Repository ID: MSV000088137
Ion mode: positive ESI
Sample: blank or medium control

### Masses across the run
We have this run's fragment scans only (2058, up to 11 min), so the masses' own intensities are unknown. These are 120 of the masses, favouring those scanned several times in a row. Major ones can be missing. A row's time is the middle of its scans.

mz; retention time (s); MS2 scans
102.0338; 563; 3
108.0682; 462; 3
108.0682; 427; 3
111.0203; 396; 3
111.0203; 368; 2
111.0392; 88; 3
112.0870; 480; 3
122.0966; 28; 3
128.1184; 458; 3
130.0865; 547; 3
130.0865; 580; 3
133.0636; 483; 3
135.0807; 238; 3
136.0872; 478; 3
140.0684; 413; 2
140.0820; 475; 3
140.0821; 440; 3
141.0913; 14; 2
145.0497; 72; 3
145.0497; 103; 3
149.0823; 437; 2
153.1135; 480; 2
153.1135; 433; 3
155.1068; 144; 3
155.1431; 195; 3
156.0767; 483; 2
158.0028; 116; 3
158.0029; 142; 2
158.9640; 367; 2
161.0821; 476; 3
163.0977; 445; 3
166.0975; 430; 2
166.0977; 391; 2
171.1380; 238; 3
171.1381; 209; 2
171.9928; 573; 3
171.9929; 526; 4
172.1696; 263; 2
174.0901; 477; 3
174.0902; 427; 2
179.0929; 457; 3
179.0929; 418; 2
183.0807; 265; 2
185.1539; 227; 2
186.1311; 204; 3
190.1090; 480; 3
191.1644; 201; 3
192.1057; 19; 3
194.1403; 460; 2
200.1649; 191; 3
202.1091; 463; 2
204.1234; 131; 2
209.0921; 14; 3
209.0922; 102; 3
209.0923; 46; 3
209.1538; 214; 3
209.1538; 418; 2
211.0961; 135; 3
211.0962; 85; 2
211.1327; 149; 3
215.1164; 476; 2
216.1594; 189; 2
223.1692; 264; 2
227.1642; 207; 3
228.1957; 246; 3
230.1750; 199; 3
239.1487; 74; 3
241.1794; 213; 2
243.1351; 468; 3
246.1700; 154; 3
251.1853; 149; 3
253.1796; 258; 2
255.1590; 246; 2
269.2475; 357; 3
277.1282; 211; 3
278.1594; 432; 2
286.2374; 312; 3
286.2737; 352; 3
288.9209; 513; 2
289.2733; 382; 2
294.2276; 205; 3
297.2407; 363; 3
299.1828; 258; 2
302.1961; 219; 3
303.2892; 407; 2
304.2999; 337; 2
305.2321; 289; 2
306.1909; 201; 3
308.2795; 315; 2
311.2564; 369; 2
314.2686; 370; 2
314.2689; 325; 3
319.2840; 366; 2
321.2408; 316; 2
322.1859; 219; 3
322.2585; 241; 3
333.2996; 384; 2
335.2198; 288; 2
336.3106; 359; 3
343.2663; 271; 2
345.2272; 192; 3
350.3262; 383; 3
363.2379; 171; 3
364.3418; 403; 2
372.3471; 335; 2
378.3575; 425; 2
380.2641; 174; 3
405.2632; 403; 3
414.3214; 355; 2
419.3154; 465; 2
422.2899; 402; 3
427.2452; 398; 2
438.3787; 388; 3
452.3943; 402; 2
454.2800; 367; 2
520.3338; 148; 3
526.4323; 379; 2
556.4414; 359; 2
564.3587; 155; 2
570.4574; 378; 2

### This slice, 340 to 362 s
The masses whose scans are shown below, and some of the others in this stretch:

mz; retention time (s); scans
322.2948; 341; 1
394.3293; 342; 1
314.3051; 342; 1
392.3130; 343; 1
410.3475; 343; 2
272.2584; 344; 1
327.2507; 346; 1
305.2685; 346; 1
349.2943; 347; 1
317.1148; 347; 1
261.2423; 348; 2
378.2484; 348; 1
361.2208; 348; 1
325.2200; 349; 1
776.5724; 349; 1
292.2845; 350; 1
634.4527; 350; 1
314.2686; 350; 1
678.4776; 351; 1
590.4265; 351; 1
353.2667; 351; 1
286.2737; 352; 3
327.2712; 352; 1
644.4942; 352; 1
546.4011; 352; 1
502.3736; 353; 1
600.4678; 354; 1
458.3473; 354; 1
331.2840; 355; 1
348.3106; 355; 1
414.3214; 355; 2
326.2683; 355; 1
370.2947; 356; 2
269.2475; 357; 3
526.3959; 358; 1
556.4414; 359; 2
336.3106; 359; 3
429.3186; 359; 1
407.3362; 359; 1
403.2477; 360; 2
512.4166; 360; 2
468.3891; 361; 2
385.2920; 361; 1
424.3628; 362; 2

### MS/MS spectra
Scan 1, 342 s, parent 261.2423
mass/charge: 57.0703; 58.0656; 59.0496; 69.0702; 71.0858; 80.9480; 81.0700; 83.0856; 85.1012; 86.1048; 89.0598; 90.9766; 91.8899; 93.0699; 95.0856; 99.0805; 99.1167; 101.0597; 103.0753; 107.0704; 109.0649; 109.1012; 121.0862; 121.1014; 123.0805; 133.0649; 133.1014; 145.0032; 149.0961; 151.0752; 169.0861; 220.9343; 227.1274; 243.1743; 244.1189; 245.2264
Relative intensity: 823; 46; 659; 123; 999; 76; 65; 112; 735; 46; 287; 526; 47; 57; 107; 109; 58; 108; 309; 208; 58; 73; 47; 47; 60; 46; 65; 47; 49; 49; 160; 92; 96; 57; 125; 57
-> Ion C15H33O3+, likely [M+H]+ of C15H32O3; structure open.
Peaks:
- 121.1014 = C9H13+
- 121.0862 = C5H13O3+
- 109.1012 = C8H13+
- 107.0704 = C4H11O3+
- 103.0753 = C5H11O2+
- 101.0597 = C5H9O2+
- 99.1167 = C7H15+
- 99.0805 = C6H11O+
- 95.0856 = C7H11+
- 93.0699 = C7H9+
- 85.1012 = C6H13+
- 83.0856 = C6H11+
- 81.0700 = C6H9+
- 71.0858 = C5H11+
- 69.0702 = C5H9+
- 59.0496 = C3H7O+
- 57.0703 = C4H9+

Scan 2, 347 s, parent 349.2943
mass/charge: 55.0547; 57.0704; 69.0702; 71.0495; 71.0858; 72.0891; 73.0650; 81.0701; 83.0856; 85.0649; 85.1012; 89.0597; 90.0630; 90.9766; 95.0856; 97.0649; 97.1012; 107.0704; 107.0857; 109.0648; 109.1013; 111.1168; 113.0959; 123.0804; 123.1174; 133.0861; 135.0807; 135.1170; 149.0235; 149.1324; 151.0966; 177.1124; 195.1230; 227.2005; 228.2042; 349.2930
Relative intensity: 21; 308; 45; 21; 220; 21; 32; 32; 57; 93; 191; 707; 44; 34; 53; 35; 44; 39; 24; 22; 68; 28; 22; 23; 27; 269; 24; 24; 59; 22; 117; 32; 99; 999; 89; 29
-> Best ion formula, uncertain: C19H41O5+. Another ion of the same compound would help confirm this.
Peaks:
- 349.2930 = C19H41O5+ (precursor)
- 195.1230 = C8H19O5+
- 151.0966 = C6H15O4+
- 109.1013 = C8H13+
- 97.1012 = C7H13+
- 95.0856 = C7H11+
- 85.1012 = C6H13+
- 85.0649 = C5H9O+
- 83.0856 = C6H11+
- 71.0858 = C5H11+
- 69.0702 = C5H9+
- 57.0704 = C4H9+

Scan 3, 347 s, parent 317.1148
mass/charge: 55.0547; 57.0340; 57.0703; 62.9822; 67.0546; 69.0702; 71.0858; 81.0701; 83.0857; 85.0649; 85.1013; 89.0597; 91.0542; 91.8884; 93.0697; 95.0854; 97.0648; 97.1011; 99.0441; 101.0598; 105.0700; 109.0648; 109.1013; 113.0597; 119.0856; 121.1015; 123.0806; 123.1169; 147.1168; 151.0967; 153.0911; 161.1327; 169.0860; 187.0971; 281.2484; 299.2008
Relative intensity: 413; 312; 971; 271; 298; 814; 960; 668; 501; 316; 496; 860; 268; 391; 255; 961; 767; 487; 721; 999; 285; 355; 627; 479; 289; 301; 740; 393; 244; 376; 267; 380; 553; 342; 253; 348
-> Ranked ion formulas (unconfirmed): C14H22O6P+, score 0.67; C19H18NaO3+, score 0.15. Top candidate: [M+H]+ of C14H21O6P. Assuming C14H22O6P+: assigned product ions: 169.0860 C9H13O3+, 161.1327 C12H17+, 153.0911 C9H13O2+, 147.1168 C11H15+, 123.1169 C9H15+, 121.1015 C9H13+, 119.0856 C9H11+, 113.0597 C6H9O2+, 109.1013 C8H13+, 109.0648 C7H9O+, 105.0700 C8H9+, 101.0598 C5H9O2+, 99.0441 C5H7O2+, 97.1011 C7H13+, 97.0648 C6H9O+, 95.0854 C7H11+, 93.0697 C7H9+, 91.0542 C7H7+, 89.0597 C4H9O2+, 85.1013 C6H13+, 85.0649 C5H9O+, 83.0857 C6H11+, 81.0701 C6H9+, 71.0858 C5H11+, 69.0702 C5H9+, 67.0546 C5H7+, 57.0703 C4H9+, 57.0340 C3H5O+, 55.0547 C4H7+. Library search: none.

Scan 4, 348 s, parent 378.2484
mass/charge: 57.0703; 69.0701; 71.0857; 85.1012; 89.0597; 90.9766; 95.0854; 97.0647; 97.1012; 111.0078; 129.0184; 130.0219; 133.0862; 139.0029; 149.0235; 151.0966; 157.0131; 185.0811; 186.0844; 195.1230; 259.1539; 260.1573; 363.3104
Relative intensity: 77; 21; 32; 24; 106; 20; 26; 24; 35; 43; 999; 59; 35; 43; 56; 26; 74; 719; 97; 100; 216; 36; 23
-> [M+NH4]+ of C18H32O7; best candidate, uncertain: Tributyl citrate, CCCCOC(=O)CC(O)(CC(=O)OCCCC)C(=O)OCCCC. Class: Carboxylic acids and derivatives.
Ranked candidates for C18H32O7 [M+NH4]+:
- Tributyl citrate, CCCCOC(=O)CC(O)(CC(=O)OCCCC)C(=O)OCCCC: 0.69
- tris(2-methylpropyl) 2-hydroxypropane-1,2,3-tricarboxylate, CC(C)COC(=O)CC(O)(CC(=O)OCC(C)C)C(=O)OCC(C)C: 0.05
- dibutyl 2-(1-butylperoxyethenyl)-2-hydroxybutanedioate, C=C(OOCCCC)C(O)(CC(=O)OCCCC)C(=O)OCCCC: 0.03
- other: 0.23
Peaks:
- 259.1539 = C13H23O5+
- 195.1230 = C8H19O5+
- 185.0811 = C9H13O4+
- 157.0131 = C6H5O5+
- 149.0235 = C8H5O3+
- 129.0184 = C5H5O4+
- 111.0078 = C5H3O3+
- 89.0597 = C4H9O2+
- 57.0703 = C4H9+

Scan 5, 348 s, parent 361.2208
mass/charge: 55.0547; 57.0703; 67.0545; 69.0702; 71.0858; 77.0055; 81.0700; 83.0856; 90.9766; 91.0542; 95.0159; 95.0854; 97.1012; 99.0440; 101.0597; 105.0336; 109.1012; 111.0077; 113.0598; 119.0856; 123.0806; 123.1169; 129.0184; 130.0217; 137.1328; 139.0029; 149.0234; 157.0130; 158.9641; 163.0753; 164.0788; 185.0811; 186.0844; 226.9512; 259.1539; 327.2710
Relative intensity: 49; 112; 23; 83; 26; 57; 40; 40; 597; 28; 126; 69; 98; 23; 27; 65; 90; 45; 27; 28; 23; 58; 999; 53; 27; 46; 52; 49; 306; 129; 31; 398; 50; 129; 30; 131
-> Appears at about the same time as scan 4, and together they fit one molecule, C18H32O7, as [M+NH4]+ there and [M+H]+ here. [M+H]+ of C18H32O7; best candidate, uncertain: Tributyl citrate, CCCCOC(=O)CC(O)(CC(=O)OCCCC)C(=O)OCCCC. Class: Carboxylic acids and derivatives.
Ranked candidates for C18H32O7 [M+H]+:
- Tributyl citrate, CCCCOC(=O)CC(O)(CC(=O)OCCCC)C(=O)OCCCC: 0.55
- dibutyl 2-(1-butylperoxyethenyl)-2-hydroxybutanedioate, C=C(OOCCCC)C(O)(CC(=O)OCCCC)C(=O)OCCCC: 0.12
- tris(2-methylpropyl) 2-hydroxypropane-1,2,3-tricarboxylate, CC(C)COC(=O)CC(O)(CC(=O)OCC(C)C)C(=O)OCC(C)C: 0.04
- CCCCOC(=O)CC(O)(CC(=O)OCC(C)C)C(=O)OCC(C)C: 0.04
- other: 0.25
Peaks:
- 185.0811 = C9H13O4+
- 163.0753 = C10H11O2+
- 157.0130 = C6H5O5+
- 149.0234 = C8H5O3+
- 129.0184 = C5H5O4+
- 123.1169 = C9H15+
- 111.0077 = C5H3O3+
- 109.1012 = C8H13+
- 105.0336 = C7H5O+
- 97.1012 = C7H13+
- 95.0854 = C7H11+
- 83.0856 = C6H11+
- 81.0700 = C6H9+
- 69.0702 = C5H9+
- 57.0703 = C4H9+
- 55.0547 = C4H7+

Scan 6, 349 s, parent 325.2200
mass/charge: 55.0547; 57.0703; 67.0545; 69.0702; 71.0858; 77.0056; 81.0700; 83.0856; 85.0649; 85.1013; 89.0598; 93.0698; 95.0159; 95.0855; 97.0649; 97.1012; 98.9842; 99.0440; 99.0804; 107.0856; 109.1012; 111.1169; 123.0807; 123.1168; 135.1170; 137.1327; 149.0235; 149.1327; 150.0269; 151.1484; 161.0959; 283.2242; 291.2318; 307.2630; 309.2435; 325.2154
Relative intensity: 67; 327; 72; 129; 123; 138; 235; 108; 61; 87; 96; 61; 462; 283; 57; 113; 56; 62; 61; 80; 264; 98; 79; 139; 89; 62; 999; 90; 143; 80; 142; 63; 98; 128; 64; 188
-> Best ion formula, uncertain: C18H30NO4+. The selected precursor is its M+1 isotope peak.

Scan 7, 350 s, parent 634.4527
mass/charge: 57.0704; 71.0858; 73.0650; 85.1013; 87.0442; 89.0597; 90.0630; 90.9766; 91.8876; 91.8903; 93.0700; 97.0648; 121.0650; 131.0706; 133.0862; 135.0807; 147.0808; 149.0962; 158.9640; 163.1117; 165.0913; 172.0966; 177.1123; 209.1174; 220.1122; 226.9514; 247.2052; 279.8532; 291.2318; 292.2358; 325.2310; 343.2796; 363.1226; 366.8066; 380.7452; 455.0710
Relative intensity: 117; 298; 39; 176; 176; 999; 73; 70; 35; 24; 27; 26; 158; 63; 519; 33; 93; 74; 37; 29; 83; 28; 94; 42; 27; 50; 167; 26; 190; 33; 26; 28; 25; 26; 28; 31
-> C33H60O10, [M+NH4]+: Nonoxynol-9 or an isomer (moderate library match). CCCCCCCCCc1ccc(OCCOCCOCCOCCOCCOCCOCCOCCOCCO)cc1. Compound class: Benzenoids / Phenol ethers.
Peaks:
- 291.2318 = C19H31O2+
- 247.2052 = C17H27O+
- 209.1174 = C12H17O3+
- 177.1123 = C8H17O4+
- 165.0913 = C10H13O2+
- 163.1117 = C11H15O+
- 149.0962 = C10H13O+
- 147.0808 = C10H11O+
- 135.0807 = C9H11O+
- 133.0862 = C6H13O3+
- 131.0706 = C6H11O3+
- 121.0650 = C8H9O+
- 93.0700 = C7H9+
- 89.0597 = C4H9O2+
- 87.0442 = C4H7O2+
- 85.1013 = C6H13+
- 71.0858 = C5H11+
- 57.0704 = C4H9+

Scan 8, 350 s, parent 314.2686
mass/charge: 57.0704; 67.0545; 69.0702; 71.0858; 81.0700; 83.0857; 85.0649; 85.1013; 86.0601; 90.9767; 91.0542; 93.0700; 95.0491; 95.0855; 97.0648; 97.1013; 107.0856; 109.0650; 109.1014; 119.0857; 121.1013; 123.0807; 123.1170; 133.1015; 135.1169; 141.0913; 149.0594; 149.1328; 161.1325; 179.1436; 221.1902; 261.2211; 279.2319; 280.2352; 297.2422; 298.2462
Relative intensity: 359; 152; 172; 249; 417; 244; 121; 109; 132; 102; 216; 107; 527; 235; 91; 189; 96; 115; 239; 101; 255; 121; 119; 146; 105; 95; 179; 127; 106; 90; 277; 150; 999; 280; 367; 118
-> Ion formula C18H36NO3+; adduct and structure open.
Peaks:
- 297.2422 = C18H33O3+ loss of NH3
- 279.2319 = C18H31O2+ loss of H2O + NH3
- 261.2211 = C18H29O+ loss of 2 H2O + NH3
- 221.1902 = C15H25O+
- 161.1325 = C12H17+
- 149.1328 = C11H17+
- 141.0913 = C8H13O2+
- 135.1169 = C10H15+
- 133.1015 = C10H13+
- 123.1170 = C9H15+
- 121.1013 = C9H13+
- 119.0857 = C9H11+
- 109.1014 = C8H13+
- 109.0650 = C7H9O+
- 107.0856 = C8H11+
- 97.1013 = C7H13+
- 97.0648 = C6H9O+
- 95.0855 = C7H11+
- 95.0491 = C6H7O+
- 93.0700 = C7H9+
- 91.0542 = C7H7+
- 85.1013 = C6H13+
- 85.0649 = C5H9O+
- 83.0857 = C6H11+
- 81.0700 = C6H9+
- 71.0858 = C5H11+
- 69.0702 = C5H9+
- 67.0545 = C5H7+
- 57.0704 = C4H9+

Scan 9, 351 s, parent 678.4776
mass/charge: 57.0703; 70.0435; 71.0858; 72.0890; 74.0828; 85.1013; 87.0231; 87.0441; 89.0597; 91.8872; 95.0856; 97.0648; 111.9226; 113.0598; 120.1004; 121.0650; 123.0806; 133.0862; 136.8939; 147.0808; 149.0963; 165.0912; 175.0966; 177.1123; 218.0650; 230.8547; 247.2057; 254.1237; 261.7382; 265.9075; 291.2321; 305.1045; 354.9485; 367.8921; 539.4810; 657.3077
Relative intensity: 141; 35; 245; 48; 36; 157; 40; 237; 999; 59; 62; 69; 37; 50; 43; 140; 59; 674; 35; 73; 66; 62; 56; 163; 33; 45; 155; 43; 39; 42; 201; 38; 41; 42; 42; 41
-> Ion C35H68NO11+, likely [M+NH4]+ of C35H64O11; structure open. Class: Phenol ethers.
Ranked candidates for C35H64O11 [M+NH4]+:
- CCCCCCCCCc1ccc(OCCOCCOCCOCCOCCOCCOCCOCCOCCOCCO)cc1: 0.29
- CCCCCCC(C)(C)c1ccc(OCCOCCOCCOCCOCCOCCOCCOCCOCCOCCO)cc1: 0.14
- CC(C)C(C)CC(C)(C)c1ccc(OCCOCCOCCOCCOCCOCCOCCOCCOCCOCCO)cc1: 0.06
- CC(C)CCCCCCc1ccc(OCCOCCOCCOCCOCCOCCOCCOCCOCCOCCO)cc1: 0.03
- other: 0.48
Peaks:
- 291.2321 = C19H31O2+
- 254.1237 = C9H20NO7+
- 247.2057 = C17H27O+
- 177.1123 = C8H17O4+
- 175.0966 = C8H15O4+
- 165.0912 = C10H13O2+
- 149.0963 = C10H13O+
- 147.0808 = C10H11O+
- 133.0862 = C6H13O3+
- 121.0650 = C8H9O+
- 113.0598 = C6H9O2+
- 97.0648 = C6H9O+
- 95.0856 = C7H11+
- 89.0597 = C4H9O2+
- 87.0441 = C4H7O2+
- 85.1013 = C6H13+
- 71.0858 = C5H11+
- 57.0703 = C4H9+

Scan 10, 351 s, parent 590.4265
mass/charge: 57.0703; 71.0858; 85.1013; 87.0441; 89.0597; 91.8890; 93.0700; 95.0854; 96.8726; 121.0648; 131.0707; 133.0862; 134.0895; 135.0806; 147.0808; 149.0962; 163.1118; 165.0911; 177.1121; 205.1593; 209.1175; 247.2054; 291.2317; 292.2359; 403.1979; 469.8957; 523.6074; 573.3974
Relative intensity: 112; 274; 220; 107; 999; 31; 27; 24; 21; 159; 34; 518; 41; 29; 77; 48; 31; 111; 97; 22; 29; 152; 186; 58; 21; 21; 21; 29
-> Ion C31H60NO9+, likely [M+NH4]+ of C31H56O9; structure open. Class: Phenol ethers.
Ranked candidates for C31H56O9 [M+NH4]+:
- CCCCCCCCCc1ccc(OCCOCCOCCOCCOCCOCCOCCOCCO)cc1: 0.42
- CCCCCCC(C)(C)c1ccc(OCCOCCOCCOCCOCCOCCOCCOCCO)cc1: 0.07
- CCC(C)CCC(CC)c1ccc(OCCOCCOCCOCCOCCOCCOCCOCCO)cc1: 0.03
- other: 0.48
Peaks:
- 291.2317 = C19H31O2+
- 247.2054 = C17H27O+
- 165.0911 = C10H13O2+
- 149.0962 = C10H13O+
- 147.0808 = C10H11O+
- 121.0648 = C8H9O+
- 87.0441 = C4H7O2+
- 85.1013 = C6H13+
- 71.0858 = C5H11+
- 57.0703 = C4H9+

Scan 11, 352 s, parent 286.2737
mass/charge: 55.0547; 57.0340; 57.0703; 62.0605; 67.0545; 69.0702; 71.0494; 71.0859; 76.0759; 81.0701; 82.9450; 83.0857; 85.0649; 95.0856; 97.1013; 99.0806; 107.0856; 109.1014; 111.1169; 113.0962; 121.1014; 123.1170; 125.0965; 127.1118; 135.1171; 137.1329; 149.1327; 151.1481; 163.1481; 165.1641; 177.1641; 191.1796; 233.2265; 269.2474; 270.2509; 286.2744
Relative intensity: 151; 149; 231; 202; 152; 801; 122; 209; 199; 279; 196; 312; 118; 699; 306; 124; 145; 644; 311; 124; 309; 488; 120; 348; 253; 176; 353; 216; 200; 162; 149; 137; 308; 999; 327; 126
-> Ion formula C17H36NO2+; adduct and structure open.
Peaks:
- 286.2744 = C17H36NO2+ (precursor)
- 269.2474 = C17H33O2+ loss of NH3
- 233.2265 = C17H29+ loss of 2 H2O + NH3
- 191.1796 = C14H23+
- 151.1481 = C11H19+
- 149.1327 = C11H17+
- 137.1329 = C10H17+
- 135.1171 = C10H15+
- 127.1118 = C8H15O+
- 125.0965 = C8H13O+
- 123.1170 = C9H15+
- 121.1014 = C9H13+
- 113.0962 = C7H13O+
- 111.1169 = C8H15+
- 109.1014 = C8H13+
- 107.0856 = C8H11+
- 99.0806 = C6H11O+
- 97.1013 = C7H13+
- 95.0856 = C7H11+
- 85.0649 = C5H9O+
- 83.0857 = C6H11+
- 81.0701 = C6H9+
- 71.0859 = C5H11+
- 71.0494 = C4H7O+
- 69.0702 = C5H9+
- 67.0545 = C5H7+
- 57.0703 = C4H9+
- 57.0340 = C3H5O+
- 55.0547 = C4H7+

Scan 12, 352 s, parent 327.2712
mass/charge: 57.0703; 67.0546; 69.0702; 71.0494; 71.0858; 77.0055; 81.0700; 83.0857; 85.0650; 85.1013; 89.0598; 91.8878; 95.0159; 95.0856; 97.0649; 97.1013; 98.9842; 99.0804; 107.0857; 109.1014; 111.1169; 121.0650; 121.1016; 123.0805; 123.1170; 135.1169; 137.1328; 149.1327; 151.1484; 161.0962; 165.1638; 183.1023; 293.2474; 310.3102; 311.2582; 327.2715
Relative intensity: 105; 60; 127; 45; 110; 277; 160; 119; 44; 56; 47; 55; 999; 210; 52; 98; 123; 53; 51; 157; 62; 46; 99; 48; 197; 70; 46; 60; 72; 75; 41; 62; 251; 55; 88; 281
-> Low-mass fragments fit 151.1484 C11H19+, 123.1170 C9H15+, 121.1016 C9H13+, 111.1169 C8H15+, 109.1014 C8H13+, 107.0857 C8H11+, 99.0804 C6H11O+, 97.1013 C7H13+, 97.0649 C6H9O+, 95.0856 C7H11+, 85.1013 C6H13+, 83.0857 C6H11+, 81.0700 C6H9+, 71.0858 C5H11+, 69.0702 C5H9+, 67.0546 C5H7+, 57.0703 C4H9+. No formula scored well. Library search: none.

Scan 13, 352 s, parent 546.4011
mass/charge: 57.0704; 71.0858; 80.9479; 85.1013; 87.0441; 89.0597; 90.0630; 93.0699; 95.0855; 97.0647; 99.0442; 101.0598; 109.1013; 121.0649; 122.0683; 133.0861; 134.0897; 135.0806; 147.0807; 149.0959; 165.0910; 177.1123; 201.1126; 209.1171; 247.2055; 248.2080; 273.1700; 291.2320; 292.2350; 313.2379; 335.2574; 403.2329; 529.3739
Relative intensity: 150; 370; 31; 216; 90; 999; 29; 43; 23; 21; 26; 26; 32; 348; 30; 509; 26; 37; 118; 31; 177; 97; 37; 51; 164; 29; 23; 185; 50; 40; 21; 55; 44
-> [M+NH4]+ of C29H52O8; a weak lead is CCCCCCCCCc1ccc(OCCOCCOCCOCCOCCOCCOCCO)cc1 or something close to it. Class: Benzene and substituted derivatives.
Ranked candidates for C29H52O8 [M+NH4]+:
- CCCCCCCCCc1ccc(OCCOCCOCCOCCOCCOCCOCCO)cc1: 0.22
- CCCCCCC(C)(C)c1ccc(OCCOCCOCCOCCOCCOCCOCCO)cc1: 0.18
- other: 0.60
Peaks:
- 529.3739 = C29H53O8+ loss of NH3
- 403.2329 = C20H35O8+
- 291.2320 = C19H31O2+
- 247.2055 = C17H27O+
- 209.1171 = C12H17O3+
- 165.0910 = C10H13O2+
- 147.0807 = C10H11O+
- 121.0649 = C8H9O+
- 93.0699 = C7H9+
- 87.0441 = C4H7O2+
- 85.1013 = C6H13+
- 71.0858 = C5H11+
- 57.0704 = C4H9+

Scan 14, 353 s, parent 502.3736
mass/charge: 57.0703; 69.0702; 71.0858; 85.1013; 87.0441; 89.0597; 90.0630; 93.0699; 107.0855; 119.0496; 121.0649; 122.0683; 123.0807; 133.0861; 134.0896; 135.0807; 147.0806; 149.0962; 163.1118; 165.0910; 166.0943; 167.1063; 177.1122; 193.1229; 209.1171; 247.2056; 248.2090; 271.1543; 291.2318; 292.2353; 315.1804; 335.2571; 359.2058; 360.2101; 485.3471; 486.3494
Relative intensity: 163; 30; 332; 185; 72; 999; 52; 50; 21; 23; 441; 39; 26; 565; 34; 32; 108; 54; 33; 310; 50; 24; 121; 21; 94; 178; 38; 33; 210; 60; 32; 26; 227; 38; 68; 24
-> Ion formula C27H52NO7+; adduct and structure open. Class: Benzene and substituted derivatives.
Peaks:
- 485.3471 = C27H49O7+ loss of NH3
- 359.2058 = C18H31O7+
- 247.2056 = C17H27O+
- 209.1171 = C12H17O3+
- 165.0910 = C10H13O2+
- 149.0962 = C10H13O+
- 147.0806 = C10H11O+
- 121.0649 = C8H9O+
- 93.0699 = C7H9+
- 87.0441 = C4H7O2+
- 85.1013 = C6H13+
- 71.0858 = C5H11+
- 57.0703 = C4H9+

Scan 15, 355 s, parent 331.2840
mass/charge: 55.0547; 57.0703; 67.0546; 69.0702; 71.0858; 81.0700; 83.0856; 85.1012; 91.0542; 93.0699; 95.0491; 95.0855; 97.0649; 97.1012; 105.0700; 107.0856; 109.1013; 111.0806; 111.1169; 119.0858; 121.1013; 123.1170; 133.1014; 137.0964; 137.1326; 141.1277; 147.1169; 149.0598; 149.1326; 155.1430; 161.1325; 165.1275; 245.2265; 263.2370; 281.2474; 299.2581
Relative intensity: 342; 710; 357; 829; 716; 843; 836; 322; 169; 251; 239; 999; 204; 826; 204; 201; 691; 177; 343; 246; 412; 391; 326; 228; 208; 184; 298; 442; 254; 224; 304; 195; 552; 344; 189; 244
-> Ion C19H39O4+, likely [M+H]+ of C19H38O4; structure open. Class: Fatty Acyls.
Ranked candidates for C19H38O4 [M+H]+:
- methyl 9,18-dihydroxyoctadecanoate, COC(=O)CCCCCCCC(O)CCCCCCCCCO: 0.18
- methyl 10,18-dihydroxyoctadecanoate, COC(=O)CCCCCCCCC(O)CCCCCCCCO: 0.16
- methyl 9,10-dihydroxyoctadecanoate, CCCCCCCCC(O)C(O)CCCCCCCC(=O)OC: 0.04
- other: 0.62
Peaks:
- 299.2581 = C18H35O3+ loss of CH4O
- 281.2474 = C18H33O2+
- 263.2370 = C18H31O+
- 245.2265 = C18H29+
- 165.1275 = C11H17O+
- 161.1325 = C12H17+
- 155.1430 = C10H19O+
- 149.1326 = C11H17+
- 147.1169 = C11H15+
- 141.1277 = C9H17O+
- 137.1326 = C10H17+
- 137.0964 = C9H13O+
- 133.1014 = C10H13+
- 123.1170 = C9H15+
- 121.1013 = C9H13+
- 119.0858 = C9H11+
- 111.1169 = C8H15+
- 111.0806 = C7H11O+
- 109.1013 = C8H13+
- 107.0856 = C8H11+
- 105.0700 = C8H9+
- 97.1012 = C7H13+
- 97.0649 = C6H9O+
- 95.0855 = C7H11+
- 95.0491 = C6H7O+
- 93.0699 = C7H9+
- 91.0542 = C7H7+
- 85.1012 = C6H13+
- 83.0856 = C6H11+
- 81.0700 = C6H9+
- 71.0858 = C5H11+
- 69.0702 = C5H9+
- 67.0546 = C5H7+
- 57.0703 = C4H9+
- 55.0547 = C4H7+

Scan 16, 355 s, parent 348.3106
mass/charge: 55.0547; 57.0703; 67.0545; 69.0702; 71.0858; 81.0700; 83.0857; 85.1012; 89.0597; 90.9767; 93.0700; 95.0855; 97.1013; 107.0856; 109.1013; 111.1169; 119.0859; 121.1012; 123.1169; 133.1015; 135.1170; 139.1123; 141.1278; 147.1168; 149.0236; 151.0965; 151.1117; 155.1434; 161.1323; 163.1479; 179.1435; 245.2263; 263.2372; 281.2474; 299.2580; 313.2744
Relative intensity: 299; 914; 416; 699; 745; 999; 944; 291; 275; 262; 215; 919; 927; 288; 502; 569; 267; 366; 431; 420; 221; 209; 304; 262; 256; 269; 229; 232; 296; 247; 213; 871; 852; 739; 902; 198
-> Elutes with scan 15, and the two masses fit one molecule, C19H38O4, as [M+H]+ there and [M+NH4]+ here. So this ion is probably C19H42NO4+.
Ranked candidates for C19H38O4 [M+NH4]+:
- 10-hydroxy-9-methoxyoctadecanoic acid, CCCCCCCCC(O)C(CCCCCCCC(=O)O)OC: 0.05
- 9-hydroxy-10-methoxyoctadecanoic acid, CCCCCCCCC(OC)C(O)CCCCCCCC(=O)O: 0.05
- other: 0.90
Peaks:
- 313.2744 = C19H37O3+ loss of H2O + NH3
- 299.2580 = C18H35O3+
- 281.2474 = C18H33O2+
- 263.2372 = C18H31O+
- 245.2263 = C18H29+
- 179.1435 = C12H19O+
- 163.1479 = C12H19+
- 161.1323 = C12H17+
- 155.1434 = C10H19O+
- 151.1117 = C10H15O+
- 151.0965 = C6H15O4+
- 147.1168 = C11H15+
- 141.1278 = C9H17O+
- 139.1123 = C9H15O+
- 135.1170 = C10H15+
- 133.1015 = C10H13+
- 123.1169 = C9H15+
- 121.1012 = C9H13+
- 119.0859 = C9H11+
- 111.1169 = C8H15+
- 109.1013 = C8H13+
- 107.0856 = C8H11+
- 97.1013 = C7H13+
- 95.0855 = C7H11+
- 93.0700 = C7H9+
- 85.1012 = C6H13+
- 83.0857 = C6H11+
- 81.0700 = C6H9+
- 71.0858 = C5H11+
- 69.0702 = C5H9+
- 67.0545 = C5H7+
- 57.0703 = C4H9+
- 55.0547 = C4H7+

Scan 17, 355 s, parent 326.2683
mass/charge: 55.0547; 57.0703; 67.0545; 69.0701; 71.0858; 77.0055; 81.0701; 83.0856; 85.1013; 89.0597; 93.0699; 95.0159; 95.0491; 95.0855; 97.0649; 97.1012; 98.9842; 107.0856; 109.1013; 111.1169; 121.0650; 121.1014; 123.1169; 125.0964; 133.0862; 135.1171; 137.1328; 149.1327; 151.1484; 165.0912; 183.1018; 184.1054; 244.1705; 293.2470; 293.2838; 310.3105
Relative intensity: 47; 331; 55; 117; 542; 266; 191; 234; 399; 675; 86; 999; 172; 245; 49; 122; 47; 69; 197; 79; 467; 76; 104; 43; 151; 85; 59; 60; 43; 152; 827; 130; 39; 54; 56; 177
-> Ion C19H36NO3+, likely [M+NH4]+ of C19H32O3; structure open.
Peaks:
- 183.1018 = C10H15O3+
- 165.0912 = C10H13O2+
- 151.1484 = C11H19+
- 149.1327 = C11H17+
- 137.1328 = C10H17+
- 135.1171 = C10H15+
- 125.0964 = C8H13O+
- 123.1169 = C9H15+
- 121.1014 = C9H13+
- 121.0650 = C8H9O+
- 111.1169 = C8H15+
- 109.1013 = C8H13+
- 107.0856 = C8H11+
- 97.1012 = C7H13+
- 97.0649 = C6H9O+
- 95.0855 = C7H11+
- 95.0491 = C6H7O+
- 93.0699 = C7H9+
- 85.1013 = C6H13+
- 83.0856 = C6H11+
- 81.0701 = C6H9+
- 71.0858 = C5H11+
- 69.0701 = C5H9+
- 67.0545 = C5H7+
- 57.0703 = C4H9+
- 55.0547 = C4H7+

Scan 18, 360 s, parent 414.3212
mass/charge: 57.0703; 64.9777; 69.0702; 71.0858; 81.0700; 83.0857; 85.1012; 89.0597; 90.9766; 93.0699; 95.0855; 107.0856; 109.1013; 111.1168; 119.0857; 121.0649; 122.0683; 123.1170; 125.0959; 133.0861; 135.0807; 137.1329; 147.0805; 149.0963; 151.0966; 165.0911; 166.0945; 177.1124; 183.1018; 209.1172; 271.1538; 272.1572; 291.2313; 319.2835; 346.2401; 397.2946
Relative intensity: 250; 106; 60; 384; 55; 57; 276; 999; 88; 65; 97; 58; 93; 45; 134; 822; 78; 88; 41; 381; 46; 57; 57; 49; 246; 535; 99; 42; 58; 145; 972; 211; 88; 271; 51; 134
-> [M+NH4]+ of C23H40O5; a weak lead is nonoxynol 4, CCCCCCCCCc1ccc(OCCOCCOCCOCCO)cc1 or something close to it.
Peaks:
- 397.2946 = C23H41O5+ loss of NH3
- 319.2835 = C18H39O4+ loss of C5H5NO
- 271.1538 = C14H23O5+
- 209.1172 = C12H17O3+
- 183.1018 = C10H15O3+
- 165.0911 = C10H13O2+
- 151.0966 = C6H15O4+
- 149.0963 = C10H13O+
- 147.0805 = C10H11O+
- 137.1329 = C10H17+
- 135.0807 = C9H11O+
- 125.0959 = C8H13O+
- 123.1170 = C9H15+
- 121.0649 = C8H9O+
- 119.0857 = C9H11+
- 111.1168 = C8H15+
- 109.1013 = C8H13+
- 107.0856 = C8H11+
- 95.0855 = C7H11+
- 93.0699 = C7H9+
- 85.1012 = C6H13+
- 83.0857 = C6H11+
- 81.0700 = C6H9+
- 71.0858 = C5H11+
- 69.0702 = C5H9+
- 57.0703 = C4H9+

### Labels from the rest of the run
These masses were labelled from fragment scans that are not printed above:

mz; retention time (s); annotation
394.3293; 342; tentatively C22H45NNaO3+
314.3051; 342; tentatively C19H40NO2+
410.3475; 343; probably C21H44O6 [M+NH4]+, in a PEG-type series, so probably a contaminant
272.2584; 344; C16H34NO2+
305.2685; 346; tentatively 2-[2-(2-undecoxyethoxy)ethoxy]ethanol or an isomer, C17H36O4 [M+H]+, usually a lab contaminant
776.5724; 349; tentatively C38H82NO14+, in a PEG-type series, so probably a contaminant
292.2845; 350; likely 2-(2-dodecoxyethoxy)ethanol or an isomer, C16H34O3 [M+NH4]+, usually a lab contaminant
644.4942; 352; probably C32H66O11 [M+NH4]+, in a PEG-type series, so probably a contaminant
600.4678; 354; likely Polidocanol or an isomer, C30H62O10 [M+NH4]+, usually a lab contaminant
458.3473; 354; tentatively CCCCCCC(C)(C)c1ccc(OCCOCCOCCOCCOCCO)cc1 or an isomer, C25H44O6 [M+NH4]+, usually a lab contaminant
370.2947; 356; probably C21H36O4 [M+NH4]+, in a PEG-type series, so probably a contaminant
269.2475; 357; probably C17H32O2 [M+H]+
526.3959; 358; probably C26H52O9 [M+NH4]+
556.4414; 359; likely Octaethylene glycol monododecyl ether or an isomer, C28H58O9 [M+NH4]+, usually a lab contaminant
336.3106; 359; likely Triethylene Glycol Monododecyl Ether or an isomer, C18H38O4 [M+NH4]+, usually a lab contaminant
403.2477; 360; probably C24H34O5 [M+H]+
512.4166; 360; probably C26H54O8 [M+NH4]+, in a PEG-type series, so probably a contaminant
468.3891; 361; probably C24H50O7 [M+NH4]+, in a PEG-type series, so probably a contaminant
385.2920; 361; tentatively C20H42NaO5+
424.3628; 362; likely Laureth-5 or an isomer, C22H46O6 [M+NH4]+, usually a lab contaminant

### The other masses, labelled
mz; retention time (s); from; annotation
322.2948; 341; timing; probably [M+NH4]+ of the molecule that gives 305.2685 (tentatively 2-[2-(2-undecoxyethoxy)ethoxy]ethanol or an isomer), usually a lab contaminant
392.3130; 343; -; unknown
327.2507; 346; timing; probably [M+Na]+ of the molecule that gives 305.2685 (tentatively 2-[2-(2-undecoxyethoxy)ethoxy]ethanol or an isomer), usually a lab contaminant
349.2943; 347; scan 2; tentatively C19H41O5+
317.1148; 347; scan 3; unknown
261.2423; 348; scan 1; probably C15H32O3 [M+H]+
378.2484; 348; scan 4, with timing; probably [M+NH4]+ of the molecule that gives 361.2208 (tentatively Tributyl citrate), usually a lab contaminant
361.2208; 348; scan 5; tentatively Tributyl citrate, C18H32O7 [M+H]+, usually a lab contaminant
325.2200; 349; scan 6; perhaps an isotope peak of C18H30NO4+
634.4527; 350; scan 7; tentatively Nonoxynol-9 or an isomer, C33H60O10 [M+NH4]+, usually a lab contaminant
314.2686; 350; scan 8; C18H36NO3+
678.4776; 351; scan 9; probably C35H64O11 [M+NH4]+, in a PEG-type series, so probably a contaminant
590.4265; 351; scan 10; probably C31H56O9 [M+NH4]+, in a PEG-type series, so probably a contaminant
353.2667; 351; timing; probably [M+Na]+ of the molecule that gives 331.2840 (C19H38O4)
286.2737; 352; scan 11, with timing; probably [M+NH4]+ of the molecule that gives 269.2475 (C17H32O2)
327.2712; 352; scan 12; unknown
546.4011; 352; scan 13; tentatively CCCCCCCCCc1ccc(OCCOCCOCCOCCOCCOCCOCCO)cc1 or an isomer, C29H52O8 [M+NH4]+, usually a lab contaminant
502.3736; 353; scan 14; C27H52NO7+, in a PEG-type series, so probably a contaminant
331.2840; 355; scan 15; probably C19H38O4 [M+H]+
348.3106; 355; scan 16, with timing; probably [M+NH4]+ of the molecule that gives 331.2840 (C19H38O4)
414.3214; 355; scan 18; tentatively nonoxynol 4 or an isomer, C23H40O5 [M+NH4]+, usually a lab contaminant
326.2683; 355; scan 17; probably C19H32O3 [M+NH4]+, in a PEG-type series, so probably a contaminant
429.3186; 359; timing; probably [M+Na]+ of the molecule that gives 424.3628 (likely Laureth-5 or an isomer), usually a lab contaminant
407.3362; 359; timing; probably [M+H]+ of the molecule that gives 424.3628 (likely Laureth-5 or an isomer), usually a lab contaminant

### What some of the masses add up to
- At 346 s, 3 masses probably come from one molecule, tentatively 2-[2-(2-undecoxyethoxy)ethoxy]ethanol or an isomer (C17H36O4), usually a lab contaminant: 305.2685 [M+H]+, 327.2507 [M+Na]+ and 322.2948 [M+NH4]+.
- At 348 s, 2 masses probably come from one molecule, tentatively Tributyl citrate (C18H32O7), usually a lab contaminant: 361.2208 [M+H]+ and 378.2484 [M+NH4]+.
- At 355 s, 3 masses probably come from one molecule, C19H38O4: 331.2840 [M+H]+, 353.2667 [M+Na]+ and 348.3106 [M+NH4]+.
- At 357 s, 2 masses probably come from one molecule, C17H32O2: 269.2475 [M+H]+ and 286.2737 [M+NH4]+.
- At 362 s, 3 masses probably come from one molecule, likely Laureth-5 or an isomer (C22H46O6), usually a lab contaminant: 424.3628 [M+NH4]+, 407.3362 [M+H]+ and 429.3186 [M+Na]+.